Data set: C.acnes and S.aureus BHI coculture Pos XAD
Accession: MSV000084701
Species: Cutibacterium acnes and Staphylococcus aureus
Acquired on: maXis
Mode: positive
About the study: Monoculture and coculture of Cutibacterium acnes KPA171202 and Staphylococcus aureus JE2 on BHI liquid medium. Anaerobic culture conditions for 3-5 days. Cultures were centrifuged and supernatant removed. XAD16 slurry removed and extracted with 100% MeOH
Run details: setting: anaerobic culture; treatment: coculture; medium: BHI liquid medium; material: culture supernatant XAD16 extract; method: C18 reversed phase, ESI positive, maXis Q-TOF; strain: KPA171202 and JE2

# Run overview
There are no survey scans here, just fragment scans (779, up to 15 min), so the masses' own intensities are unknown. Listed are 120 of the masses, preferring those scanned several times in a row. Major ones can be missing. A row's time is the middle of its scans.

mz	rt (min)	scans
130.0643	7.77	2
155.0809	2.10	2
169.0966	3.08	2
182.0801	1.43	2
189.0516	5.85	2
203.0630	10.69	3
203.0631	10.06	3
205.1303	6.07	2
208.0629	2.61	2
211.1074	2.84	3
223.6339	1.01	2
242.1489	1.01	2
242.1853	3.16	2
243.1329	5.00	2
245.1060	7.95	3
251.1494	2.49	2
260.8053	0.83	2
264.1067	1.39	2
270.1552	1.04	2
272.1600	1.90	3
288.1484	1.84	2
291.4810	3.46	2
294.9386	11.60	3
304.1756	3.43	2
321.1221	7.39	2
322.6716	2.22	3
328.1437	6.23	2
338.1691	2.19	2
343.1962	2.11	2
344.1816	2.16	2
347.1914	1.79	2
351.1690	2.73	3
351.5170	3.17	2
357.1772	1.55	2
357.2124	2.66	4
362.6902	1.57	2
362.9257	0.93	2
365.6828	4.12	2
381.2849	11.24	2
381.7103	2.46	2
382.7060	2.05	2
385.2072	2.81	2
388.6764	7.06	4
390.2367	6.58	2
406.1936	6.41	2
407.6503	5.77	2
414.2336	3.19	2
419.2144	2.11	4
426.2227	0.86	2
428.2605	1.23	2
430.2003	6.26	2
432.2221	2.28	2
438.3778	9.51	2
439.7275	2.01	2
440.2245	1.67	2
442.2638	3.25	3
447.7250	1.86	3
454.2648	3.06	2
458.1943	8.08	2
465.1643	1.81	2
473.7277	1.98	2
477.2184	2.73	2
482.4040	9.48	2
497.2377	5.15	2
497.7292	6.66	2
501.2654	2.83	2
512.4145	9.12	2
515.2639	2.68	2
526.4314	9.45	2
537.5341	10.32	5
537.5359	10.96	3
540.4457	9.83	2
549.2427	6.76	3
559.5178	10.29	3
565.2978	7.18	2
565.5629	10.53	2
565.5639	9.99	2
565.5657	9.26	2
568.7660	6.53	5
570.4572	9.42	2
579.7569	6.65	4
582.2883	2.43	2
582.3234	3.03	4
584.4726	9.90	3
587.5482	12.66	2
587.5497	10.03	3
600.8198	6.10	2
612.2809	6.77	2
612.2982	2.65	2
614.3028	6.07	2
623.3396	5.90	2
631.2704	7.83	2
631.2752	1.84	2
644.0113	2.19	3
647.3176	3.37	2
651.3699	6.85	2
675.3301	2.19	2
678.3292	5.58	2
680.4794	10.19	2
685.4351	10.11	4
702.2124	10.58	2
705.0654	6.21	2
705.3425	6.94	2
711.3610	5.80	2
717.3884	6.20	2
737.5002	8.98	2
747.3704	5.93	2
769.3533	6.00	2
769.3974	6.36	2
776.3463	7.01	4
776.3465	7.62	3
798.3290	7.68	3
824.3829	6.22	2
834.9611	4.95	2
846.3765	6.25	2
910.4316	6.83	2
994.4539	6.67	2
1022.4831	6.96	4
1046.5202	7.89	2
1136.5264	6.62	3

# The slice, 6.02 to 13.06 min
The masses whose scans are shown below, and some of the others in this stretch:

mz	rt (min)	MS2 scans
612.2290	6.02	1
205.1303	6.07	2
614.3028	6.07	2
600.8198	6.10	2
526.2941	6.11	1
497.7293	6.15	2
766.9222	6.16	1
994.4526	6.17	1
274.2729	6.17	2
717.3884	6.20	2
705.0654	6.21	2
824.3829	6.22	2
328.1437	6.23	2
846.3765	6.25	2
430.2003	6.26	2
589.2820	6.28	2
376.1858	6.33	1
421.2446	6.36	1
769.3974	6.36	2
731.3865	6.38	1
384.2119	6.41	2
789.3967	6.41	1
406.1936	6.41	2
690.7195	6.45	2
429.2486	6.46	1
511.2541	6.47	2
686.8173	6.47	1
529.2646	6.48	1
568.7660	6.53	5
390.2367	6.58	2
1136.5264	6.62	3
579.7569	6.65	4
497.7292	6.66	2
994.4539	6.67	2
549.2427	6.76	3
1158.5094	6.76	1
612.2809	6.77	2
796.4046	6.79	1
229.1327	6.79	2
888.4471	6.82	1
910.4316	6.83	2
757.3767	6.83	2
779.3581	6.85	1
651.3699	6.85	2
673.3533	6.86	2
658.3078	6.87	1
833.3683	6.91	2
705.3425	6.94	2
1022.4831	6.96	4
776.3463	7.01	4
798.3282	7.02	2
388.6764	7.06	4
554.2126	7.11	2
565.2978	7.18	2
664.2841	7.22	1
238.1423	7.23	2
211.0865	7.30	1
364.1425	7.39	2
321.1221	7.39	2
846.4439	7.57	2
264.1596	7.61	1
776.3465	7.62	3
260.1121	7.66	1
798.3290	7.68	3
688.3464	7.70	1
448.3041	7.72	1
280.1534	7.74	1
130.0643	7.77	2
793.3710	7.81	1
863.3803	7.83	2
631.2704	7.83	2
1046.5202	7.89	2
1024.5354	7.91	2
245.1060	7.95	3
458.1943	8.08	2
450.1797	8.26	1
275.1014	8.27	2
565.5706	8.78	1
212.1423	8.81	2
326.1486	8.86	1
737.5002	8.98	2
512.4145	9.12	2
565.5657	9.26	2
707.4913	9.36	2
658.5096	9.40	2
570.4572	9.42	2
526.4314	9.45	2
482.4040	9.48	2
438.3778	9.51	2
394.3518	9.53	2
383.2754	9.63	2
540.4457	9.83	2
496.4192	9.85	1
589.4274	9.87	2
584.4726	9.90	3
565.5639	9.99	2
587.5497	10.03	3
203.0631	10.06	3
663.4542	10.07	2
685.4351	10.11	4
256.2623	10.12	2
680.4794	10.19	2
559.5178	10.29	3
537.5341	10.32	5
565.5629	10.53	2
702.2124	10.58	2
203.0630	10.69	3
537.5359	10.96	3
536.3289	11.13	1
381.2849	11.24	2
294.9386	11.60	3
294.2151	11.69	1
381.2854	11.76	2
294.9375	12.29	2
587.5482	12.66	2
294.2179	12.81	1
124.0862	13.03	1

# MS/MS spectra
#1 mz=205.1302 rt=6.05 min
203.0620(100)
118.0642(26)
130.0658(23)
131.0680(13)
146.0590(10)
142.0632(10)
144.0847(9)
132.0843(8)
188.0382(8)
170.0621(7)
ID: Best ion formula, uncertain: C10H18N2NaO+. Another ion of the same compound would help confirm this. Much of the strong signal is not assigned to this ion.

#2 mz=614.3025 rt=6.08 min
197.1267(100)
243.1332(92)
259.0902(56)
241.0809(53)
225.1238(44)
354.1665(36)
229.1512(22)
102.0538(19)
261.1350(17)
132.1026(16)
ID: The ion is C27H44N5O11+.
Peak assignments: 243.1332 C11H19N2O4+; 241.0809 C10H13N2O5+; 225.1238 C11H17N2O3+; 102.0538 C4H8NO2+

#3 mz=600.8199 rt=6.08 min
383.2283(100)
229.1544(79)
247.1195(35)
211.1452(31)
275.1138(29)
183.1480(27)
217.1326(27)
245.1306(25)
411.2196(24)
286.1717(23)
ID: Not annotated.

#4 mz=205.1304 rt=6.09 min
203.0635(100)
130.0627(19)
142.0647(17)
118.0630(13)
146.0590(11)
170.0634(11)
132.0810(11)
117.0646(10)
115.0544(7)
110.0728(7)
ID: Best ion formula, uncertain: C10H18N2NaO+. Another ion of the same compound would help confirm this. Much of the strong signal is not assigned to this ion.

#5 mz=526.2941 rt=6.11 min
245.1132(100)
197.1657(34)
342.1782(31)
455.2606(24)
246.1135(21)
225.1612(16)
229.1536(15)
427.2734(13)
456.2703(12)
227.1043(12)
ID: No annotation.

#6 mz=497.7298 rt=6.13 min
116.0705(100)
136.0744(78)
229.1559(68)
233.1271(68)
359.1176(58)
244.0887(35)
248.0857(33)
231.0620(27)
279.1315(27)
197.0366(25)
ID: Fragments with one fitting formula: 116.0705 C5H10NO2+.

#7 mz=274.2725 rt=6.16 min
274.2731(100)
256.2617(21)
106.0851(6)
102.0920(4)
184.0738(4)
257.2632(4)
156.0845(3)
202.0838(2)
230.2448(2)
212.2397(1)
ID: The ion is C16H36NO2+.
Peak assignments: 274.2731 C16H36NO2+ precursor; 256.2617 C16H34NO+ loss of H2O

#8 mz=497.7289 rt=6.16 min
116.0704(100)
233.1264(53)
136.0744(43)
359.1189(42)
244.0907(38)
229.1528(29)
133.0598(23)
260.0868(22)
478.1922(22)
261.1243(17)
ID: Fragments with one fitting formula: 116.0704 C5H10NO2+.

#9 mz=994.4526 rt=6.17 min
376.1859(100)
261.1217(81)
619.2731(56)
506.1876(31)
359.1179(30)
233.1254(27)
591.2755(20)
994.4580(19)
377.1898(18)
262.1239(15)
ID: Best ion formula, uncertain: C47H64N9O15+.
Peak assignments: 994.4580 C47H64N9O15+ precursor; 261.1217 C14H17N2O3+; 233.1254 C9H13N8+

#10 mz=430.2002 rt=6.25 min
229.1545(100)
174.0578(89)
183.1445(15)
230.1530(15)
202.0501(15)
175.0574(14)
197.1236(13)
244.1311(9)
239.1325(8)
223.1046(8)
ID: Best ion formula, uncertain: C19H32N3O6S+.
Peak assignments: 244.1311 C15H18NO2+; 230.1530 C15H20NO+; 229.1545 C11H21N2O3+; 202.0501 C11H8NO3+; 175.0574 C11H11S+; 174.0578 C7H12NO2S+

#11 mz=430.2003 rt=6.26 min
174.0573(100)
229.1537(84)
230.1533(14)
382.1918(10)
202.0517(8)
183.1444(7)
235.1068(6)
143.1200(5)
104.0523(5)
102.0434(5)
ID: C19H32N3O6S+; most likely C19H31N3O6S as [M+H]+. No structure assigned.
Peak assignments: 235.1068 C12H15N2O3+ loss of C7H17NO3S; 230.1533 C15H20NO+; 229.1537 C11H21N2O3+; 174.0573 C7H12NO2S+; 104.0523 C4H10NS+

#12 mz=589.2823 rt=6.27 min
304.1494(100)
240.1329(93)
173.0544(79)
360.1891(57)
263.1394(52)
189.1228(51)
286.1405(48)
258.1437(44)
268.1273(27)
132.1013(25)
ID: Fragments with one fitting formula: 173.0544 C6H9N2O4+.

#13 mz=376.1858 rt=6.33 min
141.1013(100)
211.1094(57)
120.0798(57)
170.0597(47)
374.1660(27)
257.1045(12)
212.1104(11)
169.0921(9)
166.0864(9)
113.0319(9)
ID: C19H26N3O5+; most likely C19H25N3O5 as [M+H]+. No structure assigned.
Candidates for C19H25N3O5 [M+H]+, with the chance of each: CC(C)CC1NC(=O)C(CC(=O)NC(Cc2ccccc2)C(=O)O)NC1=O (in silico) 0.16; none of these 0.84
Peak assignments: 257.1045 C15H15NO3+•; 211.1094 C13H13N3+•; 170.0597 C11H8NO+; 166.0864 C9H12NO2+; 141.1013 C7H13N2O+; 120.0798 C8H10N+

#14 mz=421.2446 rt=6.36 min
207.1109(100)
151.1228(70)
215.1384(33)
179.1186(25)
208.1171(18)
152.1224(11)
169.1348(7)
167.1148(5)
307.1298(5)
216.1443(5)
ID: C21H33N4O5+; most likely C21H32N4O5 as [M+H]+. No structure assigned. Class: Carboxylic acids and derivatives.
Peak assignments: 215.1384 C10H19N2O3+; 207.1109 C11H15N2O2+; 151.1228 C9H15N2+

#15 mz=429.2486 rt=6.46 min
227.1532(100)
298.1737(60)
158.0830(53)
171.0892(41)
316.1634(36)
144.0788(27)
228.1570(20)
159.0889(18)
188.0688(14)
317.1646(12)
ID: C23H33N4O4+; most likely C23H32N4O4 as [M+H]+. No structure assigned.
Peak assignments: 316.1634 C17H22N3O3+ loss of C6H11NO; 298.1737 C14H24N3O4+ loss of C9H9N; 227.1532 C15H19N2+; 158.0830 C10H10N2+•

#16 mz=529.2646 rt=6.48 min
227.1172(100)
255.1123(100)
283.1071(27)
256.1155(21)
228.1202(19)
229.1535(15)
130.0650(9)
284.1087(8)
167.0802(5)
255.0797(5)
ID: Best ion formula, uncertain: C27H37N4O7+. Another ion of the same compound would help confirm this.
Peak assignments: 283.1071 C16H15N2O3+; 255.1123 C15H15N2O2+; 255.0797 C19H11O+; 229.1535 C11H21N2O3+; 227.1172 C14H15N2O+; 167.0802 C8H11N2O2+; 130.0650 C9H8N+

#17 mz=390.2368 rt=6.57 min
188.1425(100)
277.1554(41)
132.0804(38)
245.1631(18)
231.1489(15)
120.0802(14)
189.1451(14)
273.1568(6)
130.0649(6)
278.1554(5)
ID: Best ion formula, uncertain: C21H32N3O4+.
Peak assignments: 277.1554 C15H21N2O3+ loss of C6H11NO; 245.1631 C15H21N2O+ loss of C6H11NO3; 231.1489 C14H19N2O+ loss of C7H13NO3; 188.1425 C13H18N+; 132.0804 C9H10N+; 130.0649 C9H8N+; 120.0802 C8H10N+

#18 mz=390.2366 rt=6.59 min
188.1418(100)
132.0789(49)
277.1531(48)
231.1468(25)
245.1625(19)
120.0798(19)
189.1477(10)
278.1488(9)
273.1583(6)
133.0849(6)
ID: Best ion formula, uncertain: C21H32N3O4+.
Peak assignments: 278.1488 C14H20N3O3+ loss of C7H12O; 277.1531 C15H21N2O3+ loss of C6H11NO; 273.1583 C16H21N2O2+ loss of C5H11NO2; 245.1625 C15H21N2O+ loss of C6H11NO3; 188.1418 C13H18N+; 120.0798 C8H10N+

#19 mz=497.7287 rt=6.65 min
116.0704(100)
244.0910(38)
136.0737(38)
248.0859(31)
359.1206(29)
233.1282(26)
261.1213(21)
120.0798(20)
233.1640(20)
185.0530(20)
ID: Fragments with one fitting formula: 120.0798 C8H10N+, 116.0704 C5H10NO2+. Commonly read as 120.0798 (phenylalanine immonium), though other structures fit.

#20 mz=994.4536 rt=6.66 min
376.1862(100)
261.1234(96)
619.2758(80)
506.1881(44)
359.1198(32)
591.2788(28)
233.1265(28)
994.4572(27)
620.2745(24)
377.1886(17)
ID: Best ion formula, uncertain: C47H64N9O15+.
Peak assignments: 994.4572 C47H64N9O15+ precursor; 261.1234 C14H17N2O3+

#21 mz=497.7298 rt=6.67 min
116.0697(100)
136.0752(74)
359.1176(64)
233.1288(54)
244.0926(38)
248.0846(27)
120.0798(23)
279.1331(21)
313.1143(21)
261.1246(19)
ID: Fragments with one fitting formula: 120.0798 C8H10N+, 116.0697 C5H10NO2+. Commonly read as 120.0798 (phenylalanine immonium), though other structures fit.

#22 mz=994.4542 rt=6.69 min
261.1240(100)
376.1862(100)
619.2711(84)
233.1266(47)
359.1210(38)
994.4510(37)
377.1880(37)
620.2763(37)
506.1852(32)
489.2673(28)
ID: Best ion formula, uncertain: C47H64N9O15+.
Peak assignments: 994.4510 C47H64N9O15+ precursor; 261.1240 C14H17N2O3+

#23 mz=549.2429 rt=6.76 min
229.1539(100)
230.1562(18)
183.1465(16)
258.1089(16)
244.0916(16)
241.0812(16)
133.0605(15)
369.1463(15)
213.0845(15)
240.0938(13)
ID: Unknown.

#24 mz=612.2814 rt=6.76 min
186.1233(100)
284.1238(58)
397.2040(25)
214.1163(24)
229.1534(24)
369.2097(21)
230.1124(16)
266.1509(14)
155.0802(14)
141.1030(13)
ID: Unknown.

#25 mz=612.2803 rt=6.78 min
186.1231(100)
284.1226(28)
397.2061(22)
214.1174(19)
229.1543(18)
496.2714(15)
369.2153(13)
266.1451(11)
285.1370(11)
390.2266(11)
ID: No confident match or formula.

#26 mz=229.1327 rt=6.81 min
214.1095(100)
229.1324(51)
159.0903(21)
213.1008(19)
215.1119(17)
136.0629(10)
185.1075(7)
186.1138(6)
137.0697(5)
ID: [M+H]+ of C14H16N2O, probably Aureusimine B, CC(C)c1ncc(Cc2ccccc2)[nH]c1=O.
Candidates for C14H16N2O [M+H]+, with the chance of each: Aureusimine B, CC(C)c1ncc(Cc2ccccc2)[nH]c1=O 0.72; none of these 0.28
Peak assignments: 229.1324 C14H17N2O+ precursor; 214.1095 C13H14N2O+•; 213.1008 C13H13N2O+ loss of CH4; 185.1075 C12H13N2+ loss of C2H4O; 159.0903 C10H11N2+ loss of C4H6O; 137.0697 C7H9N2O+ loss of C7H8; 136.0629 C7H8N2O+•

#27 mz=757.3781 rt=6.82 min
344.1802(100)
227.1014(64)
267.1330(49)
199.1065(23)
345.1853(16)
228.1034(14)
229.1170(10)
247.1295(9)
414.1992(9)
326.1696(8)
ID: Best ion formula, uncertain: C37H53N6O11+.
Peak assignments: 344.1802 C15H26N3O6+; 326.1696 C15H24N3O5+; 229.1170 C10H17N2O4+; 227.1014 C10H15N2O4+; 199.1065 C9H15N2O3+

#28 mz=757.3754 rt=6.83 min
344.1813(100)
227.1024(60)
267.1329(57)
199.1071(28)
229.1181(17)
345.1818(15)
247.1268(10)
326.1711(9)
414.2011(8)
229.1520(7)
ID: Best ion formula, uncertain: C37H53N6O11+.
Peak assignments: 414.2011 C22H28N3O5+; 344.1813 C15H26N3O6+; 326.1711 C15H24N3O5+; 199.1071 C9H15N2O3+

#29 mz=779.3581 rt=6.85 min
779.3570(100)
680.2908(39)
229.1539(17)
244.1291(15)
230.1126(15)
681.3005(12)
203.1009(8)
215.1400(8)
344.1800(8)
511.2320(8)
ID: Best ion formula, uncertain: C37H52N6NaO11+. Another ion of the same compound would help confirm this.
Peak assignments: 779.3570 C37H52N6NaO11+ precursor; 230.1126 C9H16N3O4+; 229.1539 C11H21N2O3+; 215.1400 C13H20NaO+

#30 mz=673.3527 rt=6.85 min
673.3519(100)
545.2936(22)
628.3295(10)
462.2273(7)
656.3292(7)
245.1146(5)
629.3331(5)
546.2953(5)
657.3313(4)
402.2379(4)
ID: C31H50N6NaO9+; most likely C31H50N6O9 as [M+Na]+. No structure assigned.
Peak assignments: 673.3519 C31H50N6NaO9+ precursor; 657.3313 C31H48N5NaO9+•; 628.3295 C30H47N5NaO8+ loss of CH3NO; 462.2273 C28H32NO5+

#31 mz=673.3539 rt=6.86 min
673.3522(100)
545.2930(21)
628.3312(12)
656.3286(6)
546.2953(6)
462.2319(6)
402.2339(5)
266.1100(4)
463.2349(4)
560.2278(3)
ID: C31H50N6NaO9+; most likely C31H50N6O9 as [M+Na]+. No structure assigned.
Peak assignments: 673.3522 C31H50N6NaO9+ precursor; 656.3286 C31H47N5NaO9+ loss of NH3; 628.3312 C30H47N5NaO8+ loss of CH3NO; 560.2278 C24H35N5NaO9+ loss of C7H15N

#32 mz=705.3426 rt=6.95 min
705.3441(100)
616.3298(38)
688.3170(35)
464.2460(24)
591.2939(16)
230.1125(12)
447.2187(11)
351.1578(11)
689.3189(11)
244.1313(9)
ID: Losses from the precursor: NH3 to 688.3170. Tentative formulas, best first: C30H54N2NaO15+ 0.14.

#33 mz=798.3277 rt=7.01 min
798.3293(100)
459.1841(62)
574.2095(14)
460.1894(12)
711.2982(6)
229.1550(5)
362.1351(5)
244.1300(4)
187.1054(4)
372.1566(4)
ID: C35H49N7NaO13+; most likely C35H49N7O13 as [M+Na]+. No structure assigned. Another ion of the same compound would help confirm this.
Peak assignments: 798.3293 C35H49N7NaO13+ precursor; 187.1054 C6H16N2NaO3+

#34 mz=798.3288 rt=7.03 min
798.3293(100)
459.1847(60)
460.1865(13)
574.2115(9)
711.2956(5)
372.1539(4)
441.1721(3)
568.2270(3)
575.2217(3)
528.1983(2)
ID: C35H49N7NaO13+; most likely C35H49N7O13 as [M+Na]+. No structure assigned. Class: Polypeptides. Another ion of the same compound would help confirm this.

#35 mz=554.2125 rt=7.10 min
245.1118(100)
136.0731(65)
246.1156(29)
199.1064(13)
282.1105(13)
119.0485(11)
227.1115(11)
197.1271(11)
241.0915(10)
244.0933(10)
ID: Best ion formula, uncertain: C29H36N3O4S2+.
Candidates for C29H35N3O4S2 [M+H]+, with the chance of each: CC(C)(C)OC(=O)CC1CCC(c2ccc(C(=O)Nc3nnc(CS(=O)Cc4ccccc4)s3)cc2)CC1 0.10; none of these 0.90
Peak assignments: 282.1105 C17H16NO3+; 245.1118 C11H21N2S2+; 244.0933 C10H18N3S2+; 241.0915 C9H21O3S2+; 199.1064 C9H15N2O3+; 197.1271 C10H17N2O2+; 119.0485 C8H7O+

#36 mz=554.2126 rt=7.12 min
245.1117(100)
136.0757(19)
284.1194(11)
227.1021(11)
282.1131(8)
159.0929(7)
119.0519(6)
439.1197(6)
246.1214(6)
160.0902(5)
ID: Best ion formula, uncertain: C29H36N3O4S2+.
Candidates for C29H35N3O4S2 [M+H]+, with the chance of each: CC(C)(C)OC(=O)CC1CCC(c2ccc(C(=O)Nc3nnc(CS(=O)Cc4ccccc4)s3)cc2)CC1 0.19; CS(=O)C(c1ccccc1)c1nnc(NC(=O)c2ccc(C3CCC(CC(=O)OC(C)(C)C)CC3)cc2)s1 0.12; none of these 0.69
Peak assignments: 439.1197 C28H23OS2+; 284.1194 C16H18N3S+; 245.1117 C11H21N2S2+; 227.1021 C10H15N2O4+; 160.0902 C6H14N3S+; 136.0757 C8H10NO+; 119.0519 C5H11OS+

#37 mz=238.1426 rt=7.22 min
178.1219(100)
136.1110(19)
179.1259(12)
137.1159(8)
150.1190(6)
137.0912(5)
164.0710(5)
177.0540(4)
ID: C13H20NO3+; most likely C13H19NO3 as [M+H]+. No structure assigned.
Peak assignments: 178.1219 C11H16NO+ loss of C2H4O2; 164.0710 C9H10NO2+ loss of C4H10O; 136.1110 C9H14N+ loss of C4H6O3

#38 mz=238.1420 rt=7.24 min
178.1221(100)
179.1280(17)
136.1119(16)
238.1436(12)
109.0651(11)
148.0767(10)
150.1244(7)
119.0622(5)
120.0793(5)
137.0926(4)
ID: C13H20NO3+; most likely C13H19NO3 as [M+H]+. No structure assigned. This scan alone may not settle the call.
Peak assignments: 238.1436 C13H20NO3+ precursor; 178.1221 C11H16NO+ loss of C2H4O2; 136.1119 C9H14N+ loss of C4H6O3; 109.0651 C7H9O+ loss of C6H11NO2

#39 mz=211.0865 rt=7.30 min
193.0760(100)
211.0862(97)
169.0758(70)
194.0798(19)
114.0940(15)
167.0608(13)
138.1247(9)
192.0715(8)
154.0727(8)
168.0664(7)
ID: [M+H]+ of C13H10N2O; best candidate, uncertain: 1-acetyl beta carboline, CC(=O)c1nccc2c1[nH]c1ccccc12. This scan alone may not settle the call.
Candidates for C13H10N2O [M+H]+, with the chance of each: 1-acetyl beta carboline, CC(=O)c1nccc2c1[nH]c1ccccc12 0.68; 1-(3H-benzo[e]benzimidazol-2-yl)ethanone, CC(=O)c1nc2c(ccc3ccccc32)[nH]1 0.04; none of these 0.28
Peak assignments: 211.0862 C13H11N2O+ precursor; 193.0760 C13H9N2+ loss of H2O; 169.0758 C11H9N2+ loss of C2H2O; 167.0608 C11H7N2+ loss of C2H4O

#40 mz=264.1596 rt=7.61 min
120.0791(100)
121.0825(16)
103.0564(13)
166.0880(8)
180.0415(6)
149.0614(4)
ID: The ion is C15H22NO3+. This scan alone may not settle the call.

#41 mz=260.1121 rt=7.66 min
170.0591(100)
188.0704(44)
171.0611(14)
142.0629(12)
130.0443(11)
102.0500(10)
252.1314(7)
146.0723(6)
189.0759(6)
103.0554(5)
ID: Tentative formulas, best first: C11H18NO6+ 0.56. The first would be C11H17NO6 as [M+H]+. If C11H18NO6+: assigned ions: 188.0704 C11H10NO2+, 170.0591 C11H8NO+.

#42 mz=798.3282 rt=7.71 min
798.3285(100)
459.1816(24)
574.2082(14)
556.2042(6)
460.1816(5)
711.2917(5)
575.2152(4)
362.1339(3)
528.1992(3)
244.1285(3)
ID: C35H49N7NaO13+; most likely C35H49N7O13 as [M+Na]+. No structure assigned. Class: Polypeptides. Another ion of the same compound would help confirm this.

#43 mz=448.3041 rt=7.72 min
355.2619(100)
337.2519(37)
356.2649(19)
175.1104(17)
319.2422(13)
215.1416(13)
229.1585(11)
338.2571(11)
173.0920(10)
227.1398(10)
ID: Best ion formula, uncertain: C26H42NO5+. Another ion of the same compound would help confirm this.
Peak assignments: 355.2619 C24H35O2+ loss of C2H7NO3; 337.2519 C24H33O+; 319.2422 C24H31+; 229.1585 C16H21O+; 215.1416 C15H19O+; 175.1104 C12H15O+

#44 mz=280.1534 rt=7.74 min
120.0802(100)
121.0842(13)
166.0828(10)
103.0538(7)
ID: The ion is C15H22NO4+. This scan alone may not settle the call.
Peak assignments: 120.0802 C8H10N+ loss of C7H12O4; 103.0538 C8H7+ loss of C7H15NO4

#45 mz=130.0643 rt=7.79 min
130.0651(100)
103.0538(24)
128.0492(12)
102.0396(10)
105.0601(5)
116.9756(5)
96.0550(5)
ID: The ion is C9H8N+. This scan alone may not settle the call.

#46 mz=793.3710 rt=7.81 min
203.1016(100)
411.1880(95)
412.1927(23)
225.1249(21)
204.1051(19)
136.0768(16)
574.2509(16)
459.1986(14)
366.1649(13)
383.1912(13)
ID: Best ion formula, uncertain: C35H53N8O13+.
Peak assignments: 225.1249 C14H15N3+•; 203.1016 C8H15N2O4+

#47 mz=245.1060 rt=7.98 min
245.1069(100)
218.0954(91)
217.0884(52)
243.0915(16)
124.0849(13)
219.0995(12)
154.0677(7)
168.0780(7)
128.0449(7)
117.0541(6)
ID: The ion is C17H13N2+. This scan alone may not settle the call.
Peak assignments: 245.1069 C17H13N2+ precursor; 218.0954 C16H12N+ loss of HCN; 217.0884 C16H11N+•

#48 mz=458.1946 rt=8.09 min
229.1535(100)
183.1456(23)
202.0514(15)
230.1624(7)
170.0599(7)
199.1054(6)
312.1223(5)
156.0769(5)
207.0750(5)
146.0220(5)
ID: Best ion formula, uncertain: C20H32N3O7S+.
Peak assignments: 229.1535 C11H21N2O3+; 207.0750 C10H11N2O3+; 156.0769 C6H10N3O2+

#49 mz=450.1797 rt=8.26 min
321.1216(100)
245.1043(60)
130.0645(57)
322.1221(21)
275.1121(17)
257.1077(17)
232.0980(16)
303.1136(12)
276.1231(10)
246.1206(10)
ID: Fragments with one fitting formula: 130.0645 C9H8N+. Commonly read as 130.0645 (indole methylene), though other structures fit.

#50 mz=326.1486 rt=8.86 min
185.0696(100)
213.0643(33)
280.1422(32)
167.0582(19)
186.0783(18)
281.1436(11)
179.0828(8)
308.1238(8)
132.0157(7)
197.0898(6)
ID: C18H20N3O3+; most likely C18H19N3O3 as [M+H]+. No structure assigned. Class: Carboxylic acids and derivatives.
Candidates for C18H19N3O3 [M+H]+, with the chance of each: CC(C)CC(NC(=O)c1cc2c(cn1)[nH]c1ccccc12)C(=O)O 0.51; CCC(C)C(NC(=O)c1cc2c(cn1)[nH]c1ccccc12)C(=O)O 0.07; none of these 0.42
Peak assignments: 280.1422 C17H18N3O+ loss of CH2O2; 213.0643 C12H9N2O2+ loss of C6H11NO; 186.0783 C11H10N2O+•; 185.0696 C11H9N2O+ loss of C7H11NO2; 167.0582 C8H9NO3+•

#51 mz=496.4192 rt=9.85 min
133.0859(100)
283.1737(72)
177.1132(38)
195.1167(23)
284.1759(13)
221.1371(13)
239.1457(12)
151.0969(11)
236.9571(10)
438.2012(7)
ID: The ion is C26H58NO7+.
Peak assignments: 283.1737 C12H27O7+; 151.0969 C6H15O4+

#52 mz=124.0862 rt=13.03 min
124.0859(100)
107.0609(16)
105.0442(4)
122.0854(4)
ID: C6H10N3+; most likely C6H9N3 as [M+H]+. No structure assigned.
Peak assignments: 124.0859 C6H10N3+ precursor; 107.0609 C6H7N2+ loss of NH3

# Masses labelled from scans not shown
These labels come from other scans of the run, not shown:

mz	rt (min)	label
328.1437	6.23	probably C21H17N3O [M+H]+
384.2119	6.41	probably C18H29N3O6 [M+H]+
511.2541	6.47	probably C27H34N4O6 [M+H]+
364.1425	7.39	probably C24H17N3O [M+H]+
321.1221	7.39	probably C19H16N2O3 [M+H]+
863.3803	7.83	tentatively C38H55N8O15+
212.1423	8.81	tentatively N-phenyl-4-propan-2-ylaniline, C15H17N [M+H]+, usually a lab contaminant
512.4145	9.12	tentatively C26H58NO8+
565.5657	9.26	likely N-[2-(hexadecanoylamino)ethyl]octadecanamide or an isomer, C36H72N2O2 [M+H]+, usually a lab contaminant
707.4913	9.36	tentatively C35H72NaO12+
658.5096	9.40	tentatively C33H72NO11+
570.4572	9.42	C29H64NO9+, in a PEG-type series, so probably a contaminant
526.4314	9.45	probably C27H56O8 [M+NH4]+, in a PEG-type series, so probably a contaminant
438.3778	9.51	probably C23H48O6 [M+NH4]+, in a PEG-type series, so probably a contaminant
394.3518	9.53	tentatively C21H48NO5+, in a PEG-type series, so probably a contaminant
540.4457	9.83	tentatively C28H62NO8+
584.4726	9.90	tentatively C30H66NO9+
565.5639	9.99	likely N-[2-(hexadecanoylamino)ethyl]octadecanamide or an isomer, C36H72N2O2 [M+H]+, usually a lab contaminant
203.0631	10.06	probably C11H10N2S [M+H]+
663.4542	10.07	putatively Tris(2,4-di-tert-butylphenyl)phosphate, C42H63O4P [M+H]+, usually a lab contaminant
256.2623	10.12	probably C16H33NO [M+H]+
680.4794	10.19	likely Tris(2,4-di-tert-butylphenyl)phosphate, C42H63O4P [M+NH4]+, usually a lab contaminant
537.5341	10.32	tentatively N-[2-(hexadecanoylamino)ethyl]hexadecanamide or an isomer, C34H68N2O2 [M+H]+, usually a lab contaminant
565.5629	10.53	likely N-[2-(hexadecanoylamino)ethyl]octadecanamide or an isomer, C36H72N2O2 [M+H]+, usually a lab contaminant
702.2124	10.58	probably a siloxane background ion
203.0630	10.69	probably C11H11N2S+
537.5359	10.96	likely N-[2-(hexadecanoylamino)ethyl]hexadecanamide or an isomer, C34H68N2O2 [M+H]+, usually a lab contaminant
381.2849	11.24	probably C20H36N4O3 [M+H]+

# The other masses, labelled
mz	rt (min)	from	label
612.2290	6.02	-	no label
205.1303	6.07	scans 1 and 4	tentatively C10H18N2NaO+ (the spectrum may be mixed)
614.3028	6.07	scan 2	C27H44N5O11+
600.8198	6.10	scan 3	no label
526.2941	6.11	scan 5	no label
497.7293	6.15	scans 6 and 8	no label
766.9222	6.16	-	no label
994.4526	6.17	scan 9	tentatively C47H64N9O15+
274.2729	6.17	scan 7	C16H36NO2+
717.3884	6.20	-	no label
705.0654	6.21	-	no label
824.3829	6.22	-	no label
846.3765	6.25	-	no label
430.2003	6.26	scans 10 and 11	probably C19H31N3O6S [M+H]+
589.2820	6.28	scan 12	no label
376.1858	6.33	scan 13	probably C19H25N3O5 [M+H]+
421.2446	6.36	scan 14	probably C21H32N4O5 [M+H]+
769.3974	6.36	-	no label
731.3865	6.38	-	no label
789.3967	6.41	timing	probably [2M+Na]+ of the molecule that gives 384.2119 (C18H29N3O6)
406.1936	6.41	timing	probably [M+Na]+ of the molecule that gives 384.2119 (C18H29N3O6)
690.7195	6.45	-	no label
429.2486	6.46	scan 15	probably C23H32N4O4 [M+H]+
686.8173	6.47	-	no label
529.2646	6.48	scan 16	tentatively C27H37N4O7+
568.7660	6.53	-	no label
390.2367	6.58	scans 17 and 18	tentatively C21H32N3O4+
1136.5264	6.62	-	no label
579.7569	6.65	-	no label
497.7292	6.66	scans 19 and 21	no label
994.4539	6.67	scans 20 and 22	tentatively C47H64N9O15+
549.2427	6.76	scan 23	no label
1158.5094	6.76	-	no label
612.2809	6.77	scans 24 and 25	no label
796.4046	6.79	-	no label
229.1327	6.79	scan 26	likely Aureusimine B, C14H16N2O [M+H]+
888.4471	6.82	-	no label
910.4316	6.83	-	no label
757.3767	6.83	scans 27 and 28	tentatively C37H53N6O11+
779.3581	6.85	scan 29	tentatively C37H52N6NaO11+
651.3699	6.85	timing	probably [M+H]+ of the molecule that gives 673.3533 (C31H50N6O9)
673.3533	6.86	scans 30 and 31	probably C31H50N6O9 [M+Na]+
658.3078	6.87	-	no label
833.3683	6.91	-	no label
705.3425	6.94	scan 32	no label
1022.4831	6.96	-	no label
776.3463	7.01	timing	probably [M+H]+ of the molecule that gives 798.3282 (C35H49N7O13)
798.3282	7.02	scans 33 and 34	probably C35H49N7O13 [M+Na]+
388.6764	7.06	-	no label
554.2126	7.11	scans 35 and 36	tentatively C29H36N3O4S2+
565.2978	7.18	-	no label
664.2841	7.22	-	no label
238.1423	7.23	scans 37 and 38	probably C13H19NO3 [M+H]+
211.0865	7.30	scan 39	tentatively 1-acetyl beta carboline, C13H10N2O [M+H]+
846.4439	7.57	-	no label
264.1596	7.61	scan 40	probably C15H22NO3+
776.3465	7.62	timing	probably [M+H]+ of the molecule that gives 798.3290 (C35H49N7O13)
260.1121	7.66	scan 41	no label
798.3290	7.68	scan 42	probably C35H49N7O13 [M+Na]+
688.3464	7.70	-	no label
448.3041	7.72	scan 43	tentatively C26H42NO5+
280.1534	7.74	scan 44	probably C15H22NO4+
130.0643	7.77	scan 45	probably C9H8N+
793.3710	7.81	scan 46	tentatively C35H53N8O13+
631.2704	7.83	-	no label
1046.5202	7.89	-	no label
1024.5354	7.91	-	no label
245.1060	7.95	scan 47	probably C17H13N2+
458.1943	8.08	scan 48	tentatively C20H32N3O7S+
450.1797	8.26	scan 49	no label
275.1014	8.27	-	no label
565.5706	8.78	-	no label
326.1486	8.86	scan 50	probably C18H19N3O3 [M+H]+
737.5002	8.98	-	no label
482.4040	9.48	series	likely a PEG-type polymer or detergent, in a series with steps of C2H4O
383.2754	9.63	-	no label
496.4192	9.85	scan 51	C26H58NO7+
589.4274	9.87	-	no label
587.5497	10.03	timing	probably [M+Na]+ of the molecule that gives 565.5639 (likely N-[2-(hexadecanoylamino)ethyl]octadecanamide or an isomer), usually a lab contaminant
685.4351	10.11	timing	probably [M+Na]+ of the molecule that gives 663.4542 (putatively Tris(2,4-di-tert-butylphenyl)phosphate), usually a lab contaminant
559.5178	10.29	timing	probably [M+Na]+ of the molecule that gives 537.5341 (tentatively N-[2-(hexadecanoylamino)ethyl]hexadecanamide or an isomer), usually a lab contaminant
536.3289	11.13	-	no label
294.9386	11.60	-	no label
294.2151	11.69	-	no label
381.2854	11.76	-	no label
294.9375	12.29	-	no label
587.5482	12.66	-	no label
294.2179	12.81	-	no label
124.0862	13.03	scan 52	probably C6H9N3 [M+H]+

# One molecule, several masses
- At 6.41 min, 3 masses probably come from one molecule, C18H29N3O6: 384.2119 [M+H]+, 406.1936 [M+Na]+ and 789.3967 [2M+Na]+.
- At 6.86 min, 2 masses probably come from one molecule, C31H50N6O9: 673.3533 [M+Na]+ and 651.3699 [M+H]+.
- At 7.02 min, 2 masses probably come from one molecule, C35H49N7O13: 798.3282 [M+Na]+ and 776.3463 [M+H]+.
- At 7.68 min, 2 masses probably come from one molecule, C35H49N7O13: 798.3290 [M+Na]+ and 776.3465 [M+H]+.
- At 9.99 min, 2 masses probably come from one molecule, likely N-[2-(hexadecanoylamino)ethyl]octadecanamide or an isomer (C36H72N2O2), usually a lab contaminant: 565.5639 [M+H]+ and 587.5497 [M+Na]+.
- At 10.07 min, 2 masses probably come from one molecule, putatively Tris(2,4-di-tert-butylphenyl)phosphate (C42H63O4P), usually a lab contaminant: 663.4542 [M+H]+ and 685.4351 [M+Na]+.
- At 10.32 min, 2 masses probably come from one molecule, tentatively N-[2-(hexadecanoylamino)ethyl]hexadecanamide or an isomer (C34H68N2O2), usually a lab contaminant: 537.5341 [M+H]+ and 559.5178 [M+Na]+.